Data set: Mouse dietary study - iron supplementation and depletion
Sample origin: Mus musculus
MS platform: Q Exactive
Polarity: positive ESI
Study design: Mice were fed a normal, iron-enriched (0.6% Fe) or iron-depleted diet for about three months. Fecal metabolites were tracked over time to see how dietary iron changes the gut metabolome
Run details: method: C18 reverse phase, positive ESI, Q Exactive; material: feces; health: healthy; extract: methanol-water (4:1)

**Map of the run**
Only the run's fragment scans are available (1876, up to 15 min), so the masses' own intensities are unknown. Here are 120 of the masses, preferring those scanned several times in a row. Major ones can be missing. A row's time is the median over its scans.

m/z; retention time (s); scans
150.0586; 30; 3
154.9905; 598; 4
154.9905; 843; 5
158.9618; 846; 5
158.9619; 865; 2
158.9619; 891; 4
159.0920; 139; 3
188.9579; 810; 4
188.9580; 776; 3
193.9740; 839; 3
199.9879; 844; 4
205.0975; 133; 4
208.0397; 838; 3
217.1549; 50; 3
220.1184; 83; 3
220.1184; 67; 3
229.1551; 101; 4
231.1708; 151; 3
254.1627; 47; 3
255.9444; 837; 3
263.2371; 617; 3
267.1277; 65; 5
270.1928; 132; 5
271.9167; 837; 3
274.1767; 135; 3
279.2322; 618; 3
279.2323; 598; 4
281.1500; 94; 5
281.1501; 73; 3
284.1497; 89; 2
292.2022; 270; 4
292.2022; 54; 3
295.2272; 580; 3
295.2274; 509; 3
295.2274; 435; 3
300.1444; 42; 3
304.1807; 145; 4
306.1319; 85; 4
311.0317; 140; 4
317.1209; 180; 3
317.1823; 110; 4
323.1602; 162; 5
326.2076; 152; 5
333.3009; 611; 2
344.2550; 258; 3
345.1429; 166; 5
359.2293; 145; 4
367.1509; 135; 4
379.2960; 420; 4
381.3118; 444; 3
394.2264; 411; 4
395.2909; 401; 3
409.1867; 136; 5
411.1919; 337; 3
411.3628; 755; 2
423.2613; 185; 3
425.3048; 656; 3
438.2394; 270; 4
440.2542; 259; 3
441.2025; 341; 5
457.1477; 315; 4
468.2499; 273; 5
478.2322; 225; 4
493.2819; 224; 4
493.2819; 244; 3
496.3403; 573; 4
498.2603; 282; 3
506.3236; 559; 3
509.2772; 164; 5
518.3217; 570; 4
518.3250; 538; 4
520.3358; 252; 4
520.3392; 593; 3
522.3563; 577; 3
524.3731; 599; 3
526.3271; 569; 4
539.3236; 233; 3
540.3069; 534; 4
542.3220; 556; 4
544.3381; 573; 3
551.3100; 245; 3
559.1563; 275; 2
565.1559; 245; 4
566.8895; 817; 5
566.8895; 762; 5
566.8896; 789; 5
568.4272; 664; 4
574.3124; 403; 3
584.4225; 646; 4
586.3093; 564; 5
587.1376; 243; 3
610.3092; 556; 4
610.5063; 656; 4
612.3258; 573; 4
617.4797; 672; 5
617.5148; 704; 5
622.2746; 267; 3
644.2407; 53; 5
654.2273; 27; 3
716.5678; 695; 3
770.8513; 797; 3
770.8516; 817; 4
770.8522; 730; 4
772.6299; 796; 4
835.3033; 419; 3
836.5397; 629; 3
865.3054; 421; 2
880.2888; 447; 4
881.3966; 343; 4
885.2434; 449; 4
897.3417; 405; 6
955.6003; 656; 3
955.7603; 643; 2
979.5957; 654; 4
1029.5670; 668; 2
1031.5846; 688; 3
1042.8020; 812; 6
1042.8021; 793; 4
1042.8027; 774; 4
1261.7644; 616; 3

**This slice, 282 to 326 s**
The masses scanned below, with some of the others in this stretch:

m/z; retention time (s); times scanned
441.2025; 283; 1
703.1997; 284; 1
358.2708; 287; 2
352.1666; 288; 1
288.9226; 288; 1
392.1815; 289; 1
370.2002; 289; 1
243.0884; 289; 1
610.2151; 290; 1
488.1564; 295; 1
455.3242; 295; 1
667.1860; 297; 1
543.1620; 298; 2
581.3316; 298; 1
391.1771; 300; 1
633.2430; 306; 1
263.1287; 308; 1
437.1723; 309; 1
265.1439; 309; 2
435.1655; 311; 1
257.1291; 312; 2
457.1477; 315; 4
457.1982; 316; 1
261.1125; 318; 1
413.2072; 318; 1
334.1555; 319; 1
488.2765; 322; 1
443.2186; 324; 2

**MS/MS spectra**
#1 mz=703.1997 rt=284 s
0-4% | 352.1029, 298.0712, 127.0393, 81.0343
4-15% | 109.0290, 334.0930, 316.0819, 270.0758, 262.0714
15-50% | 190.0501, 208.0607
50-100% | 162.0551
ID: Small ions: 109.0290 C6H5O2+. Tentative formulas, best first: C32H35N2O16+ 0.47.

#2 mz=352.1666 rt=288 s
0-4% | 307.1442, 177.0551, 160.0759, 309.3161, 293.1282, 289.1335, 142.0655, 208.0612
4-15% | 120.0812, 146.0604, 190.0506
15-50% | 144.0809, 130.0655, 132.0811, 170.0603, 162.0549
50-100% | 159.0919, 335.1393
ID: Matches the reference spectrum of Trp-Phe. Formula C20H21N3O3, ion [M+H]+, structure c1cccc2c(CC(N)C(=O)NC(Cc3ccccc3)C(=O)O)c[nH]c12.
Peaks: m/z 335.1393 C20H19N2O3+; m/z 307.1442 C19H19N2O2+; m/z 293.1282 C18H17N2O2+; m/z 289.1335 C19H17N2O+; m/z 170.0603 C11H8NO+; m/z 160.0759 C10H10NO+; m/z 159.0919 C10H11N2+ tryptophan immonium; m/z 146.0604 C9H8NO+; m/z 144.0809 C10H10N+; m/z 142.0655 C10H8N+; m/z 132.0811 C9H10N+ from *Cc1c[nH]c2ccccc12; m/z 130.0655 C9H8N+ indolylmethyl (quinolinium); m/z 120.0812 C8H10N+ phenylalanine immonium

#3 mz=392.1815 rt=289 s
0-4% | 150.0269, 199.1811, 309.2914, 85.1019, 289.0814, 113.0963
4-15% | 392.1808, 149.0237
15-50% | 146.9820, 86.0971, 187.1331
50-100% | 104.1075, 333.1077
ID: A weak lead: LPC 7:0, C15H32NO7P, [M+Na]+.
Peaks: m/z 392.1808 C15H32NNaO7P+ (precursor); m/z 333.1077 C12H23NaO7P+; m/z 187.1331 C10H19O3+; m/z 149.0237 C8H5O3+; m/z 146.9820 C2H5NaO4P+; m/z 104.1075 C5H14NO+; m/z 86.0971 C5H12N+

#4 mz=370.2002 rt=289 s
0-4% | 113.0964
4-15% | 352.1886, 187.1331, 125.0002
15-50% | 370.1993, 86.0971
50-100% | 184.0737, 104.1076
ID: Appears at about the same time as scan 3, and the two masses fit one molecule, C15H32NO7P, as [M+Na]+ there and [M+H]+ here. So this ion is probably C15H33NO7P+.
Peaks: m/z 370.1993 C15H33NO7P+ (precursor); m/z 352.1886 C15H31NO6P+; m/z 187.1331 C10H19O3+; m/z 184.0737 C5H15NO4P+; m/z 125.0002 C2H6O4P+; m/z 104.1076 C5H14NO+; m/z 86.0971 C5H12N+

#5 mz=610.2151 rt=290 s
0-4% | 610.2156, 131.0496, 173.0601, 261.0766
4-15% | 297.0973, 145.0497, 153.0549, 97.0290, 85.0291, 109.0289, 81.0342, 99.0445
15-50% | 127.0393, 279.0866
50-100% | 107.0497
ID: Tentative composition C28H36NO14+.
Peaks: m/z 610.2156 C28H36NO14+ (precursor); m/z 297.0973 C14H17O7+; m/z 279.0866 C14H15O6+; m/z 153.0549 C8H9O3+; m/z 145.0497 C6H9O4+; m/z 127.0393 C6H7O3+; m/z 109.0289 C6H5O2+; m/z 107.0497 C7H7O+; m/z 99.0445 C5H7O2+; m/z 97.0290 C5H5O2+; m/z 85.0291 C4H5O2+; m/z 81.0342 C5H5O+

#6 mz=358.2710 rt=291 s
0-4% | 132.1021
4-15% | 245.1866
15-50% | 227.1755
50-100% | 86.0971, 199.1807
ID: Ion C18H36N3O4+, likely [M+H]+ of C18H35N3O4; structure open.
Ranked candidates for C18H35N3O4 [M+H]+: Leu-leu-leu, CC(C)CC(N)C(=O)NC(CC(C)C)C(=O)NC(CC(C)C)C(=O)O (15%); Ile-Ile-Ile, CCC(C)C(N)C(=O)NC(C(=O)NC(C(=O)O)C(C)CC)C(C)CC (4%); something else (81%)
Peaks: m/z 245.1866 C12H25N2O3+; m/z 227.1755 C12H23N2O2+; m/z 199.1807 C11H23N2O+; m/z 86.0971 C5H12N+

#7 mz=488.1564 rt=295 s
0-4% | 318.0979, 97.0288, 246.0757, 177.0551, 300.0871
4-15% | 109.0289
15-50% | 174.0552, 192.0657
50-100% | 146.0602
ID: Tentative composition C24H26NO10+.
Peaks: m/z 192.0657 C10H10NO3+; m/z 174.0552 C10H8NO2+; m/z 146.0602 C9H8NO+; m/z 109.0289 C6H5O2+

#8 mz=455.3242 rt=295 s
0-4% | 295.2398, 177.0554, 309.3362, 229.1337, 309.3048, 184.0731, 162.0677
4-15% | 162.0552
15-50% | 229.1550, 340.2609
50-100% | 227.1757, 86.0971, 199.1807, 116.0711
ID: Ion C23H43N4O5+, likely [M+H]+ of C23H42N4O5; structure open. Likely class: Polypeptides.
Peaks: m/z 340.2609 C18H34N3O3+; m/z 229.1550 C11H21N2O3+; m/z 227.1757 C12H23N2O2+; m/z 199.1807 C11H23N2O+; m/z 162.0552 C9H8NO2+; m/z 116.0711 C5H10NO2+; m/z 86.0971 C5H12N+

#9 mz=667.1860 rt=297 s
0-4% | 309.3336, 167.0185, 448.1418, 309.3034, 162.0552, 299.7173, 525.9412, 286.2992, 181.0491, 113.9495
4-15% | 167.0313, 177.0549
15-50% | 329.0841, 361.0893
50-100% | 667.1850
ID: Ion C28H36NaO17+, likely [M+Na]+ of C28H36O17; structure open. Likely class: Carboxylic acids and derivatives.
Peaks: m/z 667.1850 C28H36NaO17+ (precursor); m/z 361.0893 C16H18NaO8+; m/z 329.0841 C12H18NaO9+; m/z 177.0549 C10H9O3+; m/z 167.0313 C6H8NaO4+; m/z 167.0185 C4H7O7+

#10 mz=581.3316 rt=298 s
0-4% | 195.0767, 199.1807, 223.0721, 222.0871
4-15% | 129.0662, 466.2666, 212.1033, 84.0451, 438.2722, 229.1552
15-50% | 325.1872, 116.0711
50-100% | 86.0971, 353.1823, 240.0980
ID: Ion C27H45N6O8+, likely [M+H]+ of C27H44N6O8; structure open. Likely class: Polypeptides.
Peaks: m/z 466.2666 C22H36N5O6+; m/z 438.2722 C21H36N5O5+; m/z 353.1823 C16H25N4O5+; m/z 240.0980 C10H14N3O4+; m/z 229.1552 C11H21N2O3+; m/z 212.1033 C9H14N3O3+; m/z 129.0662 C5H9N2O2+; m/z 116.0711 C5H10NO2+; m/z 86.0971 C5H12N+; m/z 84.0451 C4H6NO+

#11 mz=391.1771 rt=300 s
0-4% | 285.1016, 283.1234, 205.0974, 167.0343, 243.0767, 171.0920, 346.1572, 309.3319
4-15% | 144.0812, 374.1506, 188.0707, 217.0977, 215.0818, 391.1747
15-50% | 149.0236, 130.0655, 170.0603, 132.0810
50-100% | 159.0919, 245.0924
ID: Level 2: H-trp-trp-oh | C22H22N4O3 | [M+H]+ | NC(Cc1c[nH]c2ccccc12)C(=O)NC(Cc1c[nH]c2ccccc12)C(=O)O. Class: Organic acids and derivatives / Carboxylic acids and derivatives.
Peaks: m/z 391.1747 C22H23N4O3+ (precursor); m/z 374.1506 C22H20N3O3+; m/z 245.0924 C13H13N2O3+; m/z 243.0767 C13H11N2O3+; m/z 217.0977 C12H13N2O2+; m/z 215.0818 C12H11N2O2+; m/z 205.0974 C11H13N2O2+ from *NC(Cc1c[nH]c2ccccc12)C(=O)O; m/z 188.0707 C11H10NO2+ from *C(Cc1c[nH]c2ccccc12)C(=O)O; m/z 171.0920 C11H11N2+; m/z 170.0603 C11H8NO+; m/z 159.0919 C10H11N2+ tryptophan immonium; m/z 149.0236 C8H5O3+; m/z 144.0812 C10H10N+; m/z 132.0810 C9H10N+ from *Cc1c[nH]c2ccccc12; m/z 130.0655 C9H8N+ indolylmethyl (quinolinium)

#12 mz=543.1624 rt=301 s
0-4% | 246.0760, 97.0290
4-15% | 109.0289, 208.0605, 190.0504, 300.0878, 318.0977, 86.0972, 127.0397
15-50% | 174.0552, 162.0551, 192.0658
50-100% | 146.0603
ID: Small ions: 109.0289 C6H5O2+. Tentative formulas, best first: C26H27N2O11+ 0.13.

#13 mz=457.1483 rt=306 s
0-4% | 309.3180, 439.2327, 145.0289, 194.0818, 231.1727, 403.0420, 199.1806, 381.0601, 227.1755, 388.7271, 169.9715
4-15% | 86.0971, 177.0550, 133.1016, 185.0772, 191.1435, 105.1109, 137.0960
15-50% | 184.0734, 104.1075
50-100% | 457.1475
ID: Small ions: 133.1016 C10H13+, 104.1075 C5H14NO+, 86.0971 C5H12N+. Possible markers: 104.1075 (choline).

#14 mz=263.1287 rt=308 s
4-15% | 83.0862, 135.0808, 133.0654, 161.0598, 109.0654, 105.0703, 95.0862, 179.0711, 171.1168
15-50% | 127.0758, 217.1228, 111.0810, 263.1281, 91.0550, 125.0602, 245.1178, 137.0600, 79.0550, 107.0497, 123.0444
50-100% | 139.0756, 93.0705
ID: The ion is C15H19O4+.
Peaks: m/z 263.1281 C15H19O4+ (precursor); m/z 245.1178 C15H17O3+; m/z 217.1228 C14H17O2+; m/z 179.0711 C10H11O3+; m/z 171.1168 C13H15+; m/z 161.0598 C10H9O2+; m/z 139.0756 C8H11O2+; m/z 137.0600 C8H9O2+; m/z 135.0808 C9H11O+; m/z 133.0654 C9H9O+; m/z 127.0758 C7H11O2+; m/z 125.0602 C7H9O2+; m/z 123.0444 C7H7O2+; m/z 111.0810 C7H11O+; m/z 109.0654 C7H9O+; m/z 107.0497 C7H7O+; m/z 105.0703 C8H9+; m/z 95.0862 C7H11+; m/z 93.0705 C7H9+; m/z 91.0550 C7H7+; m/z 83.0862 C6H11+; m/z 79.0550 C6H7+

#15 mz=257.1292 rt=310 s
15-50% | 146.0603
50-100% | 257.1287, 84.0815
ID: The ion is C15H17N2O2+.
Peaks: m/z 257.1287 C15H17N2O2+ (precursor); m/z 146.0603 C9H8NO+; m/z 84.0815 C5H10N+

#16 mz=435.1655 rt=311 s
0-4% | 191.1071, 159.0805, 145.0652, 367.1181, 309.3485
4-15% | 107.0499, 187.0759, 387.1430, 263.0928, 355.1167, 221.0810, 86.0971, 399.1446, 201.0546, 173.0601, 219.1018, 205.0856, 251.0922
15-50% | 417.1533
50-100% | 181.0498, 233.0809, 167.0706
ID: Ion C22H27O9+, likely [M+H]+ of C22H26O9; structure open. Likely class: Furanoid lignans.
Ranked candidates for C22H26O9 [M+H]+: Ciwujiatone, COc1cc(C(=O)C2COC(c3cc(OC)c(O)c(OC)c3)C2CO)cc(OC)c1O (45%); COc1cc(C2OCC3C2COC3(O)c2cc(OC)c(O)c(OC)c2)cc(OC)c1O (in silico) (3%); something else (52%)
Peaks: m/z 399.1446 C22H23O7+; m/z 263.0928 C14H15O5+; m/z 251.0922 C13H15O5+; m/z 233.0809 C13H13O4+; m/z 221.0810 C12H13O4+; m/z 219.1018 C13H15O3+; m/z 201.0546 C12H9O3+; m/z 187.0759 C12H11O2+; m/z 181.0498 C9H9O4+; m/z 173.0601 C11H9O2+; m/z 167.0706 C9H11O3+; m/z 107.0499 C7H7O+

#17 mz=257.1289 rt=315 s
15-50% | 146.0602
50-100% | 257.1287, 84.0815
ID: The ion is C15H17N2O2+.
Peaks: m/z 257.1287 C15H17N2O2+ (precursor); m/z 146.0602 C9H8NO+; m/z 84.0815 C5H10N+

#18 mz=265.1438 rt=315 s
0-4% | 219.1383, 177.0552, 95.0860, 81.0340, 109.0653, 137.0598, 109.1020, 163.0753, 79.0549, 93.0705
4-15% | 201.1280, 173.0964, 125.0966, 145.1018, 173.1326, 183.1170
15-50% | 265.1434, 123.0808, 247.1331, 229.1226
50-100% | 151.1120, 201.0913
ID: The ion is C15H21O4+.
Peaks: m/z 265.1434 C15H21O4+ (precursor); m/z 247.1331 C15H19O3+; m/z 229.1226 C15H17O2+; m/z 201.1280 C14H17O+; m/z 201.0913 C13H13O2+; m/z 183.1170 C14H15+; m/z 173.1326 C13H17+; m/z 173.0964 C12H13O+; m/z 151.1120 C10H15O+; m/z 145.1018 C11H13+; m/z 125.0966 C8H13O+; m/z 123.0808 C8H11O+

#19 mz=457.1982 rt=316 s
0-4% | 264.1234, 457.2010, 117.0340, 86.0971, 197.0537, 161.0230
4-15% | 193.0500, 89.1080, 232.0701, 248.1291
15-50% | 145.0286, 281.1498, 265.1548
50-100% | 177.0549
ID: Ion C24H29N2O7+, likely [M+H]+ of C24H28N2O7; structure open. Likely class: Cinnamic acids and derivatives.
Peaks: m/z 457.2010 C24H29N2O7+ (precursor); m/z 281.1498 C14H21N2O4+; m/z 265.1548 C14H21N2O3+; m/z 248.1291 C14H18NO3+; m/z 193.0500 C10H9O4+; m/z 177.0549 C10H9O3+; m/z 145.0286 C9H5O2+; m/z 89.1080 C4H13N2+

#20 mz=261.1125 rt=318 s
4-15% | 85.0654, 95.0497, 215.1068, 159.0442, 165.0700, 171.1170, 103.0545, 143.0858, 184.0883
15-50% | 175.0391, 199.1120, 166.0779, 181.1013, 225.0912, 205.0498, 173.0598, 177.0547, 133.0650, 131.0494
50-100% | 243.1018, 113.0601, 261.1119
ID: The ion is C15H17O4+.
Peaks: m/z 261.1119 C15H17O4+ (precursor); m/z 243.1018 C15H15O3+; m/z 225.0912 C15H13O2+; m/z 215.1068 C14H15O2+; m/z 205.0498 C11H9O4+; m/z 199.1120 C14H15O+; m/z 181.1013 C14H13+; m/z 177.0547 C10H9O3+; m/z 175.0391 C10H7O3+; m/z 173.0598 C11H9O2+; m/z 171.1170 C13H15+; m/z 166.0779 C13H10+•; m/z 165.0700 C13H9+; m/z 159.0442 C10H7O2+; m/z 143.0858 C11H11+; m/z 133.0650 C9H9O+; m/z 131.0494 C9H7O+; m/z 113.0601 C6H9O2+; m/z 103.0545 C8H7+; m/z 95.0497 C6H7O+; m/z 85.0654 C5H9O+

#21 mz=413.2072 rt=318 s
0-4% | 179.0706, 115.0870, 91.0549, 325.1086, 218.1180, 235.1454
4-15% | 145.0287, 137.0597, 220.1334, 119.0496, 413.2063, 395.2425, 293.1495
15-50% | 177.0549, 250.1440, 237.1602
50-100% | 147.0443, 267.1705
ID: Ion C23H29N2O5+, likely [M+H]+ of C23H28N2O5; structure open.
Ranked candidates for C23H28N2O5 [M+H]+: COc1cc(C=CC(=O)NCCCCNC(=O)CCc2ccc(O)cc2)ccc1O (in silico) (16%); something else (84%)
Peaks: m/z 413.2063 C23H29N2O5+ (precursor); m/z 293.1495 C15H21N2O4+; m/z 267.1705 C14H23N2O3+; m/z 250.1440 C14H20NO3+; m/z 237.1602 C13H21N2O2+; m/z 220.1334 C13H18NO2+; m/z 177.0549 C10H9O3+; m/z 147.0443 C9H7O2+; m/z 145.0287 C9H5O2+; m/z 137.0597 C8H9O2+; m/z 119.0496 C8H7O+

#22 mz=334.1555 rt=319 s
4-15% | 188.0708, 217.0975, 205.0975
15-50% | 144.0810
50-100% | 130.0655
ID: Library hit: O=C(O)C(Cc1c[nH]c2ccccc12)NCc1c[nH]c2ccccc12; C20H19N3O2; [M+H]+.
Peaks: m/z 217.0975 C12H13N2O2+; m/z 205.0975 C11H13N2O2+; m/z 188.0708 C11H10NO2+ from *C(Cc1c[nH]c2ccccc12)C(=O)O; m/z 144.0810 C10H10N+; m/z 130.0655 C9H8N+ indolylmethyl (quinolinium)

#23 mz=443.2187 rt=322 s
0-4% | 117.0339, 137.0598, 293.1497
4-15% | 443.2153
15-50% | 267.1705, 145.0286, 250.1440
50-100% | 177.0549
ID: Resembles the [M+H]+ spectrum of Diferuloyl putrescine (COc1cc(C=CC(=O)NCCCCNC(=O)C=Cc2ccc(O)c(OC)c2)ccc1O, m/z 441.2020); the precursor differs by +H2. Ion C24H31N2O6+, neutral C24H30N2O6. Most simply two more hydrogens (a reduced form), position undetermined. The scaffold is a hypothesis.
Peaks: m/z 443.2153 C24H31N2O6+ (precursor); m/z 267.1705 C14H23N2O3+; m/z 250.1440 C14H20NO3+; m/z 177.0549 C10H9O3+; m/z 145.0286 C9H5O2+; m/z 117.0339 C8H5O+

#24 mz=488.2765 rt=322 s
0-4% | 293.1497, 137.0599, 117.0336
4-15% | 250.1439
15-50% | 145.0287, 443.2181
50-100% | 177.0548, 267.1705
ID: Losses from the precursor: C2H7N to 443.2181. Tentative formulas, best first: C26H38N3O6+ 0.48.

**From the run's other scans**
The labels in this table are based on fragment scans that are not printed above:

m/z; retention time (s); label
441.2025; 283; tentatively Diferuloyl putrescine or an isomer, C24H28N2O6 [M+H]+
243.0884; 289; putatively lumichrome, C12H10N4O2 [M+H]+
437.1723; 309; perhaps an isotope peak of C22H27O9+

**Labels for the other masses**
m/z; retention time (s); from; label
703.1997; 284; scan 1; unlabelled
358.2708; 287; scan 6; probably C18H35N3O4 [M+H]+
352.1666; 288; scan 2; putatively Trp-Phe, C20H21N3O3 [M+H]+
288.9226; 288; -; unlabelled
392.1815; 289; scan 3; tentatively LPC 7:0, C15H32NO7P [M+Na]+, often an added standard
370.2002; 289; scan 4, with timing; probably [M+H]+ of the molecule that gives 392.1815 (tentatively LPC 7:0), often an added standard
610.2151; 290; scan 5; tentatively C28H36NO14+
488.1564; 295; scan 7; tentatively C24H26NO10+
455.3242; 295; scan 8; probably C23H42N4O5 [M+H]+
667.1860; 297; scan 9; probably C28H36O17 [M+Na]+
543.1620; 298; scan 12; unlabelled
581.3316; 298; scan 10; probably C27H44N6O8 [M+H]+
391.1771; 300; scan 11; putatively H-trp-trp-oh, C22H22N4O3 [M+H]+
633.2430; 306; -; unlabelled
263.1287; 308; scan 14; C15H19O4+
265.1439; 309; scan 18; C15H21O4+
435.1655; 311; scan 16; probably C22H26O9 [M+H]+
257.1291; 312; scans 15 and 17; C15H17N2O2+
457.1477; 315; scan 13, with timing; probably [M+Na]+ of the molecule that gives 435.1655 (C22H26O9)
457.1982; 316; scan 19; probably C24H28N2O7 [M+H]+
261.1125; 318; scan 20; C15H17O4+
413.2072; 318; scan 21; probably C23H28N2O5 [M+H]+
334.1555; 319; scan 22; putatively O=C(O)C(Cc1c[nH]c2ccccc12)NCc1c[nH]c2ccccc12, C20H19N3O2 [M+H]+
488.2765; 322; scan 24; unlabelled
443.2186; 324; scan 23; probably C24H30N2O6 [M+H]+

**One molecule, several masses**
- At 289 s, 2 masses probably come from one molecule, tentatively LPC 7:0 (C15H32NO7P), often an added standard: 392.1815 [M+Na]+ and 370.2002 [M+H]+.
- At 311 s, 2 masses probably come from one molecule, C22H26O9: 435.1655 [M+H]+ and 457.1477 [M+Na]+.